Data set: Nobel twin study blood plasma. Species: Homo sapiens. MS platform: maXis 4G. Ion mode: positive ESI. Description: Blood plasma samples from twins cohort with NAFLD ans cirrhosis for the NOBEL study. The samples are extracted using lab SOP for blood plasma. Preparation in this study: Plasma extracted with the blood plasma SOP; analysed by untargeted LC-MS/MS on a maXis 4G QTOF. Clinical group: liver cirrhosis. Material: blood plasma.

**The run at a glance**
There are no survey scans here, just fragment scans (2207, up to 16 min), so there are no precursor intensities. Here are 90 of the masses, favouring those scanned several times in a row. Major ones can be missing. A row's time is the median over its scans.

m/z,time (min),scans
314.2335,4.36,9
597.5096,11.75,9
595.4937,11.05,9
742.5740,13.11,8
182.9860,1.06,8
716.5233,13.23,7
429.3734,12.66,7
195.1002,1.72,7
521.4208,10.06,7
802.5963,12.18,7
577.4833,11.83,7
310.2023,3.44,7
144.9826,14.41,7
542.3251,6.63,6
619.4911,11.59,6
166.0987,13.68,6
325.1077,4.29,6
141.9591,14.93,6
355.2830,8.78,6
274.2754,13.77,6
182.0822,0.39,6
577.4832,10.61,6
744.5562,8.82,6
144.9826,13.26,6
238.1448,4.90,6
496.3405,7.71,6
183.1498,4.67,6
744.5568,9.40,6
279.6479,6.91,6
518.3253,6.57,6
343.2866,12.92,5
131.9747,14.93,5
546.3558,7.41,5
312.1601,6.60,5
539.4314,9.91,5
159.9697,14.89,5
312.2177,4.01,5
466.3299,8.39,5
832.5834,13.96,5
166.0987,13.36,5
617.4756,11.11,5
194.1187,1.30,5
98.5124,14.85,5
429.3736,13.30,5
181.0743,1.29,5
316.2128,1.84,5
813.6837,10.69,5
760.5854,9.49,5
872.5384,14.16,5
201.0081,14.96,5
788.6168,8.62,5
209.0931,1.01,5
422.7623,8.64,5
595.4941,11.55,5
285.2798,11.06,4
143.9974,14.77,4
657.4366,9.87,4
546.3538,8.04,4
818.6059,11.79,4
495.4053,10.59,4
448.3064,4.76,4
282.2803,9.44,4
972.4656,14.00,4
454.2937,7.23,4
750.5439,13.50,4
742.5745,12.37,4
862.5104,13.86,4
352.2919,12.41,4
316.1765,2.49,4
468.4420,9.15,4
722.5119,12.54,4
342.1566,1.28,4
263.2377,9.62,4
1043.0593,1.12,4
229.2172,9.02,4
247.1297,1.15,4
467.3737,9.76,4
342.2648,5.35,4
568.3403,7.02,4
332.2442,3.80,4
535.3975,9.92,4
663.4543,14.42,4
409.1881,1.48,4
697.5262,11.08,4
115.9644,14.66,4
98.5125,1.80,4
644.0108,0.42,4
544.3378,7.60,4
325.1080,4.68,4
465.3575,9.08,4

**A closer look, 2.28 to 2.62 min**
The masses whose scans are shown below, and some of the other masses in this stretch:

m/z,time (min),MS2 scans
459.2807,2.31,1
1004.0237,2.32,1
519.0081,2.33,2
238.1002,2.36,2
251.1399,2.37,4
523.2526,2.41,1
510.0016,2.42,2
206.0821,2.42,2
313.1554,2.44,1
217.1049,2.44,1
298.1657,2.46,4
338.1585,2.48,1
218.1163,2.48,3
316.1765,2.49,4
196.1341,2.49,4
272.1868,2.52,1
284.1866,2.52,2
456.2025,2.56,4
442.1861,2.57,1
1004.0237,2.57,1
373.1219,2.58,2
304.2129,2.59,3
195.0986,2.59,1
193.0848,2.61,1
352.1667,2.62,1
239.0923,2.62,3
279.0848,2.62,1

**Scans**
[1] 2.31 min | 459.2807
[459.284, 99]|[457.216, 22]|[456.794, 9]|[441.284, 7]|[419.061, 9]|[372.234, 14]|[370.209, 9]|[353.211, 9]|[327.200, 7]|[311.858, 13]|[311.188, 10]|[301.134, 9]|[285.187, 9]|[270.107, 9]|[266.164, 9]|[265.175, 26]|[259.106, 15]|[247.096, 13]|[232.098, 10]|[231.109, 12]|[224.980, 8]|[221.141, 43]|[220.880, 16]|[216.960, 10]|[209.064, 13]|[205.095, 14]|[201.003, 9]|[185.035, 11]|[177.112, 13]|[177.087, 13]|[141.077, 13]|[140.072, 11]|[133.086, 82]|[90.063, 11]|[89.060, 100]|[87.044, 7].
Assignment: [M+H]+ of C20H42O11, probably decaethylene glycol, OCCOCCOCCOCCOCCOCCOCCOCCOCCOCCO.

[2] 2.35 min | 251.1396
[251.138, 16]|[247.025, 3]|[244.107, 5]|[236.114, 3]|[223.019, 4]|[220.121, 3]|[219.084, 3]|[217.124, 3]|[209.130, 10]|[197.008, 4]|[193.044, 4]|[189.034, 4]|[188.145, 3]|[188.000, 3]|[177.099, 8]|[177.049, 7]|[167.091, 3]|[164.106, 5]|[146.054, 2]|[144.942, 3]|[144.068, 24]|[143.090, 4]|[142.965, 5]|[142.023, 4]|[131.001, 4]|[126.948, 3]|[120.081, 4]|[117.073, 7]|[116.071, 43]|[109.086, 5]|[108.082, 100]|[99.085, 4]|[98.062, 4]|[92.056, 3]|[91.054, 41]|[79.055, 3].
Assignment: [M+H]+ of C13H18N2O3; best candidate, uncertain: Lacosamide, COCC(NC(C)=O)C(=O)NCc1ccccc1. This scan alone may not settle the call.
Ranked candidates for C13H18N2O3 [M+H]+:
  Lacosamide, COCC(NC(C)=O)C(=O)NCc1ccccc1 (52%)
  something else (48%)
Assigned peaks:
  m/z 91.054 C7H7+
  m/z 108.082 C7H10N+
  m/z 116.071 C5H10NO2+
  m/z 209.130 C11H17N2O2+
  m/z 251.138 C13H19N2O3+ (precursor)

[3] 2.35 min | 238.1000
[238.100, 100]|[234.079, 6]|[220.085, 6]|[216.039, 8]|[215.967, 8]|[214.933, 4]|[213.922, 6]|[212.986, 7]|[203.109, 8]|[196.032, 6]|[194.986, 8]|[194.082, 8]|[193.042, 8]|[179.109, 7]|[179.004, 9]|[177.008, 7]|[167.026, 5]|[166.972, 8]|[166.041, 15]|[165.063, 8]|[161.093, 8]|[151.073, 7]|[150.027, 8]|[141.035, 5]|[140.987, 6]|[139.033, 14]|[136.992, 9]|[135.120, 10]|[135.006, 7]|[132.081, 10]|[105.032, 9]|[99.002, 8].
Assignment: The ion is C13H17ClNO+. This scan alone may not settle the call.

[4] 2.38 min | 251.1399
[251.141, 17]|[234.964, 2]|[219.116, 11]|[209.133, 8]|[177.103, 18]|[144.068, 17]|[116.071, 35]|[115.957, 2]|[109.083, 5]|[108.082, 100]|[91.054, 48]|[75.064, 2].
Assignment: [M+H]+ of Lacosamide (C13H18N2O3); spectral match. COCC(NC(C)=O)C(=O)NCc1ccccc1.
Assigned peaks:
  m/z 91.054 C7H7+ benzyl/tropylium
  m/z 108.082 C7H10N+ from *NCc1ccccc1
  m/z 116.071 C5H10NO2+ from *C(COC)NC(C)=O
  m/z 177.103 C10H13N2O+
  m/z 251.141 C13H19N2O3+ (precursor)

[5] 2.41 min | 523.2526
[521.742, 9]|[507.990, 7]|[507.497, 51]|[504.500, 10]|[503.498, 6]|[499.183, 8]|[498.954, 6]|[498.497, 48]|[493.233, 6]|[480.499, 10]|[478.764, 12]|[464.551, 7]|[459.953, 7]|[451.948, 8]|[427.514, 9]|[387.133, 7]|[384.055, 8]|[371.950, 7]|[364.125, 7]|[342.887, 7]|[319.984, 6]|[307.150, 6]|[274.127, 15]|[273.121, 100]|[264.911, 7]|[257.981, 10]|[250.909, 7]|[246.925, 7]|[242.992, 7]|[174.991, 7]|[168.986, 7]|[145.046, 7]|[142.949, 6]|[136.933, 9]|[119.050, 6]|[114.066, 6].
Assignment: Comes out with scan 4, and together they fit one molecule, C13H18N2O3, as [M+H]+ there and [2M+Na]+ here. That would make the ion C26H36N4NaO6+.

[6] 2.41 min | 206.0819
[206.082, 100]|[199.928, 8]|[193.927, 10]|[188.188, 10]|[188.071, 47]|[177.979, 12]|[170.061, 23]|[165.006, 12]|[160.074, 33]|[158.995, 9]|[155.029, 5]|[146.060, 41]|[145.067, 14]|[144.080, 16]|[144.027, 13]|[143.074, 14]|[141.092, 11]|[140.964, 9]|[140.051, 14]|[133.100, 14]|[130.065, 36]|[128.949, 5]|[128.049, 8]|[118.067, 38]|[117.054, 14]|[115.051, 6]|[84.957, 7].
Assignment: [M+H]+ of C11H11NO3, probably Indolelactic acid, O=C(O)C(O)Cc1c[nH]c2ccccc12. Class: Indoles and derivatives. This scan alone may not settle the call.
Ranked candidates for C11H11NO3 [M+H]+:
  Indolelactic acid, O=C(O)C(O)Cc1c[nH]c2ccccc12 (85%)
  something else (15%)
Assigned peaks:
  m/z 117.054 C5H9O3+
  m/z 128.049 C9H6N+
  m/z 130.065 C9H8N+ indolylmethyl (quinolinium)
  m/z 140.051 C10H6N+
  m/z 144.080 C10H10N+
  m/z 146.060 C9H8NO+
  m/z 170.061 C11H8NO+
  m/z 188.071 C11H10NO2+
  m/z 206.082 C11H12NO3+ (precursor)

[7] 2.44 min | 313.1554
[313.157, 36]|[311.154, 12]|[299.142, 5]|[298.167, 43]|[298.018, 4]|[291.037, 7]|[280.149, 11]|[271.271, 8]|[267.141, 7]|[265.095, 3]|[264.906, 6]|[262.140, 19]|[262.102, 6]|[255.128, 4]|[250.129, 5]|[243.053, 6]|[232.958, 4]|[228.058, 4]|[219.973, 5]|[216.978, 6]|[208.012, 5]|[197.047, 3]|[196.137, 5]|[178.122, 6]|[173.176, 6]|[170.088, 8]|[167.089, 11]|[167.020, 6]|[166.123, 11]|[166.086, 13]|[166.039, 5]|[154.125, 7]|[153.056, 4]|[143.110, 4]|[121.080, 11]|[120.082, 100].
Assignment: [M+H]+ of C18H20N2O3; a weak lead is Phe-Phe, NC(Cc1ccccc1)C(=O)NC(Cc1ccccc1)C(=O)O or something close to it.
Assigned peaks:
  m/z 120.082 C8H10N+
  m/z 166.086 C9H12NO2+
  m/z 166.123 C10H16NO+
  m/z 178.122 C11H16NO+
  m/z 299.142 C17H19N2O3+
  m/z 313.157 C18H21N2O3+ (precursor)

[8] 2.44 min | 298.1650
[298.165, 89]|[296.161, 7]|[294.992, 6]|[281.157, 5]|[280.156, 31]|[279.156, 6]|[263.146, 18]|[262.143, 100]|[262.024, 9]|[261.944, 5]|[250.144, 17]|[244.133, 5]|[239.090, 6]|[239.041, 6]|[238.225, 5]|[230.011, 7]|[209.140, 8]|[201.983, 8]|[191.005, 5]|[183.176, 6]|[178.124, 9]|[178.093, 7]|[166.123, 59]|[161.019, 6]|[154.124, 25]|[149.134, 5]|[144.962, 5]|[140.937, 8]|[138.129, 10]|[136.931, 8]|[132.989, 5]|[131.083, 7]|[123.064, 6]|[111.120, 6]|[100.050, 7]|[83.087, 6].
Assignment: Ion C15H24NO5+, likely [M+H]+ of C15H23NO5; structure open.
Ranked candidates for C15H23NO5 [M+H]+:
  Streptovitacin A, CC1CC(C)(O)CC(C(O)CC2CC(=O)N=C(O)C2)C1=O (43%)
  something else (57%)
Assigned peaks:
  m/z 138.129 C9H16N+
  m/z 149.134 C11H17+
  m/z 154.124 C9H16NO+
  m/z 166.123 C10H16NO+
  m/z 178.124 C11H16NO+
  m/z 183.176 C12H23O+
  m/z 209.140 C9H21O5+
  m/z 244.133 C15H18NO2+
  m/z 250.144 C14H20NO3+
  m/z 262.143 C15H20NO3+
  m/z 280.156 C15H22NO4+

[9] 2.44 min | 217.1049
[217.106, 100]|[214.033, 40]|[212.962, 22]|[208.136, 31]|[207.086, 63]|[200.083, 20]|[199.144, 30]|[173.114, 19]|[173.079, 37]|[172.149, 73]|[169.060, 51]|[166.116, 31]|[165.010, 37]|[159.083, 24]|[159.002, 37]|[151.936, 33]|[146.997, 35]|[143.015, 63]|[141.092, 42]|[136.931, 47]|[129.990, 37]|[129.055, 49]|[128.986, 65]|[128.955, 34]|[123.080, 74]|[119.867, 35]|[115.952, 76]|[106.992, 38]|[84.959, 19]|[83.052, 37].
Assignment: Best ion formula, uncertain: C8H18NaO5+. This ion alone may not settle the call. Some main peaks are unassigned, so the spectrum may be mixed.

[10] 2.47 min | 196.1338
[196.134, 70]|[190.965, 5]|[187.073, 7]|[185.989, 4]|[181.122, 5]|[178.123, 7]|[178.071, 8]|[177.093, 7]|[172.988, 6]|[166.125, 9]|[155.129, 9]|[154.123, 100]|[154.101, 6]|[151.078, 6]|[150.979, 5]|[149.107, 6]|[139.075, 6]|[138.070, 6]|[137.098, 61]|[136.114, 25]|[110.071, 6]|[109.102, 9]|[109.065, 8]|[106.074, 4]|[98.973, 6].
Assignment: The ion is C11H18NO2+.
Assigned peaks:
  m/z 109.065 C7H9O+
  m/z 109.102 C8H13+
  m/z 137.098 C9H13O+
  m/z 139.075 C8H11O2+
  m/z 154.123 C9H16NO+
  m/z 178.123 C11H16NO+
  m/z 196.134 C11H18NO2+ (precursor)

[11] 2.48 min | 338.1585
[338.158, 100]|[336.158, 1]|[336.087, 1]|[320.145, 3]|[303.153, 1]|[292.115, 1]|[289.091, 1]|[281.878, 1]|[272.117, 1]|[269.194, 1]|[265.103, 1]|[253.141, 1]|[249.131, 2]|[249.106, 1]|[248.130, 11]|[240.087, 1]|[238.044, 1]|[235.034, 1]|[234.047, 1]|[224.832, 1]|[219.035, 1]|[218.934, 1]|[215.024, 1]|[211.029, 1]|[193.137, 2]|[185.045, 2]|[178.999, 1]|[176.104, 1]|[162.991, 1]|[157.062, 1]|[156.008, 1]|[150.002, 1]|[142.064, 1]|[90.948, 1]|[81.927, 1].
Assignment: Ion C15H25NNaO6+, likely [M+Na]+ of C15H25NO6; structure open. This ion alone may not settle the call.
Assigned peaks:
  m/z 142.064 C8H9NNa+
  m/z 150.002 CH5NNaO6+
  m/z 157.062 C9H10NaO+
  m/z 185.045 C8H9O5+
  m/z 248.130 C14H18NO3+
  m/z 253.141 C12H22NaO4+
  m/z 292.115 C13H19NNaO5+
  m/z 338.158 C15H25NNaO6+ (precursor)

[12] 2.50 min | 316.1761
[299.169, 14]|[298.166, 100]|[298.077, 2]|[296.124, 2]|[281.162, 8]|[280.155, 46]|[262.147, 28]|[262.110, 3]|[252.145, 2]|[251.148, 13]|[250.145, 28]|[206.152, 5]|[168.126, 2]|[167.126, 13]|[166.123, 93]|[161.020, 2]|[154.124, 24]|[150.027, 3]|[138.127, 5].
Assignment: Comes out with scan 11, and together they fit one molecule, C15H25NO6, as [M+Na]+ there and [M+H]+ here. That would make the ion C15H26NO6+.
Ranked candidates for C15H25NO6 [M+H]+:
  O=C(CN1CC2(CCCCC2)CC1=O)C(O)C(O)C(O)CO (in silico) (15%)
  something else (85%)
Assigned peaks:
  m/z 138.127 C9H16N+
  m/z 154.124 C9H16NO+
  m/z 166.123 C10H16NO+
  m/z 250.145 C14H20NO3+
  m/z 262.147 C15H20NO3+
  m/z 280.155 C15H22NO4+
  m/z 298.166 C15H24NO5+

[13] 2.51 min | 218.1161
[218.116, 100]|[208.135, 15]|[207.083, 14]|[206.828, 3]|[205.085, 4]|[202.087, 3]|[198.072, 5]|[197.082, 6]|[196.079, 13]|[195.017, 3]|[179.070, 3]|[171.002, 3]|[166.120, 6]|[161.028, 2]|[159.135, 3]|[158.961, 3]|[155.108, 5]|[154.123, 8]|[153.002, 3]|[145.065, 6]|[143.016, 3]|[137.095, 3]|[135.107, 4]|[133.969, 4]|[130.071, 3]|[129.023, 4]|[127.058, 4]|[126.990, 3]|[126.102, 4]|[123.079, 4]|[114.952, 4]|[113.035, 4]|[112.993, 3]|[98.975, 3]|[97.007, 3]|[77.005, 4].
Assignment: The ion is C11H17NNaO2+. This ion alone may not settle the call.

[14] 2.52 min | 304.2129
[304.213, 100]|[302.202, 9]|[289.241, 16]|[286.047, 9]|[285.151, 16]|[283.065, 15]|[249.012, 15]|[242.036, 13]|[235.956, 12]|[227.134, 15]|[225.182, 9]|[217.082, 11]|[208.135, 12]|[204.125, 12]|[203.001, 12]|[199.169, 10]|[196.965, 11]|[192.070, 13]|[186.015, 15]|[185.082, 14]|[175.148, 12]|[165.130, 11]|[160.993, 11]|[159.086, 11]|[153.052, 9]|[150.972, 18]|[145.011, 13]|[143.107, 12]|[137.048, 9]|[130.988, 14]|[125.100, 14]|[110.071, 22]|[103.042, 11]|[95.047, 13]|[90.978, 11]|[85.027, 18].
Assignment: Best ion formula, uncertain: C15H30NO5+. This scan alone may not settle the call. Some main peaks are unassigned, so the spectrum may be mixed.

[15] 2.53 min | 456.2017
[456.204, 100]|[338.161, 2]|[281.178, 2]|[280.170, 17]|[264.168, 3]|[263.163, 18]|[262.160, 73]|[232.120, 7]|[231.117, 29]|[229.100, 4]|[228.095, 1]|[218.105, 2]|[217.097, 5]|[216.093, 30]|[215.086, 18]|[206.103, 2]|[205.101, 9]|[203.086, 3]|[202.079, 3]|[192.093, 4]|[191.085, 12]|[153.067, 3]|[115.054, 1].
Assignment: Ion C25H30NO7+, likely [M+H]+ of C25H29NO7; structure open. Class: Organooxygen compounds.
Ranked candidates for C25H29NO7 [M+H]+:
  CNCCC=C1c2ccccc2CC(OC2OC(C(=O)O)C(O)C(O)C2O)c2ccccc21 (61%)
  CN(CCC=C1c2ccccc2CC(O)c2ccccc21)C1OC(C(=O)O)C(O)C(O)C1O (14%)
  something else (25%)
Assigned peaks:
  m/z 191.085 C15H11+
  m/z 205.101 C16H13+
  m/z 215.086 C17H11+
  m/z 229.100 C18H13+
  m/z 231.117 C18H15+
  m/z 262.160 C19H20N+
  m/z 280.170 C19H22NO+
  m/z 456.204 C25H30NO7+ (precursor)

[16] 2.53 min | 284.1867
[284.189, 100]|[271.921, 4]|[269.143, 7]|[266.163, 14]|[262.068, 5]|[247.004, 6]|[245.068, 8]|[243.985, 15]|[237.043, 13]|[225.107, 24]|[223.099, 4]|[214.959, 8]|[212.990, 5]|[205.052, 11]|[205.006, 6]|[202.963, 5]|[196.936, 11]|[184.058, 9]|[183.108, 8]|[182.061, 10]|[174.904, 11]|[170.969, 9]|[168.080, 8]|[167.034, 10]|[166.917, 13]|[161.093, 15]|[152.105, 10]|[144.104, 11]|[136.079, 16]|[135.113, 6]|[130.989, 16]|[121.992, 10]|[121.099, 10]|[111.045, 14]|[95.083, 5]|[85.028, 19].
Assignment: Best ion formula, uncertain: C15H26NO4+. This scan alone may not settle the call. Some main peaks are unassigned, so the spectrum may be mixed.

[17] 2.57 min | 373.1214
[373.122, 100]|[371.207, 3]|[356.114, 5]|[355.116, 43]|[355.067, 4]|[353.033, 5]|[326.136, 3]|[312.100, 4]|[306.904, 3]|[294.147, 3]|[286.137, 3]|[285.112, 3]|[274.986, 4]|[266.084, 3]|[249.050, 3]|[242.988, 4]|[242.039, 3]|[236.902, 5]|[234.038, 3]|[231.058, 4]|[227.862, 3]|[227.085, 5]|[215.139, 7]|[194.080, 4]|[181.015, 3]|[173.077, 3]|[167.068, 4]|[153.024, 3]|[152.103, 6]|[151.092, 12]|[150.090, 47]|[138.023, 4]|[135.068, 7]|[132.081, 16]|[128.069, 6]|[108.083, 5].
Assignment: [M+H]+ of C19H20N2O4S; best candidate, uncertain: Hydroxypioglitazone, CC(O)c1ccc(CCOc2ccc(CC3SC(=O)NC3=O)cc2)nc1.

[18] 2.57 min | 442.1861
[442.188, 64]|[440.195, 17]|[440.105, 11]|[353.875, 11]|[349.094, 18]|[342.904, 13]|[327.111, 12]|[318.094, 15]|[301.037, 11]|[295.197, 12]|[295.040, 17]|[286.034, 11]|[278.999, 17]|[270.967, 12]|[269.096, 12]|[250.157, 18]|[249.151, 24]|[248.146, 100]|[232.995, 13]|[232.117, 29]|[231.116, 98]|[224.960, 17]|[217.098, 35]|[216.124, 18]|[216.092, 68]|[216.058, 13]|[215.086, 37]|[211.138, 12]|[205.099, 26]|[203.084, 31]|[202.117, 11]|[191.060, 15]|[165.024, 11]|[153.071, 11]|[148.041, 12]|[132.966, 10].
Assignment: Ion C24H28NO7+, likely [M+H]+ of C24H27NO7; structure open.

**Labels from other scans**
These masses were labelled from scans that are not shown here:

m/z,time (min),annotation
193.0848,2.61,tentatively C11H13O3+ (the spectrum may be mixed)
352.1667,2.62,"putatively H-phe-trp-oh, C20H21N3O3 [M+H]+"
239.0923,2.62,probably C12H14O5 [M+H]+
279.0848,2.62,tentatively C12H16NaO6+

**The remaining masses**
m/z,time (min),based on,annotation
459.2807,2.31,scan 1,"likely decaethylene glycol, C20H42O11 [M+H]+, usually a lab contaminant"
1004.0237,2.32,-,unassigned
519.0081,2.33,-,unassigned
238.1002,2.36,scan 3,probably C13H17ClNO+
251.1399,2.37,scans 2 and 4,"putatively Lacosamide, C13H18N2O3 [M+H]+"
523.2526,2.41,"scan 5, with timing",probably [2M+Na]+ of the molecule that gives 251.1399 (putatively Lacosamide)
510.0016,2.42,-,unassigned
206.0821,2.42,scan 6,"likely Indolelactic acid, C11H11NO3 [M+H]+"
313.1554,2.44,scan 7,"tentatively Phe-Phe or an isomer, C18H20N2O3 [M+H]+"
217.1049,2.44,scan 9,tentatively C8H18NaO5+ (the spectrum may be mixed)
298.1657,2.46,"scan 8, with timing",probably [M+H-H2O]+ of the molecule that gives 316.1765 (C15H25NO6)
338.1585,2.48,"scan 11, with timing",probably [M+Na]+ of the molecule that gives 316.1765 (C15H25NO6)
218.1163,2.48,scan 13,probably C11H17NNaO2+
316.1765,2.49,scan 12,probably C15H25NO6 [M+H]+
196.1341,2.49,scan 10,C11H18NO2+
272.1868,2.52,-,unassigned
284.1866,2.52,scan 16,tentatively C15H26NO4+ (the spectrum may be mixed)
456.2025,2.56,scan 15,probably C25H29NO7 [M+H]+
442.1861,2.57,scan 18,probably C24H27NO7 [M+H]+
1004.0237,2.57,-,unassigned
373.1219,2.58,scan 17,"tentatively Hydroxypioglitazone, C19H20N2O4S [M+H]+"
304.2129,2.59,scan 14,tentatively C15H30NO5+ (the spectrum may be mixed)
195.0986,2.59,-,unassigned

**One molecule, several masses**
- At 2.37 min, 2 masses probably come from one molecule, putatively Lacosamide (C13H18N2O3): 251.1399 [M+H]+ and 523.2526 [2M+Na]+.
- At 2.49 min, 3 masses probably come from one molecule, C15H25NO6: 316.1765 [M+H]+, 338.1585 [M+Na]+ and 298.1657 [M+H-H2O]+.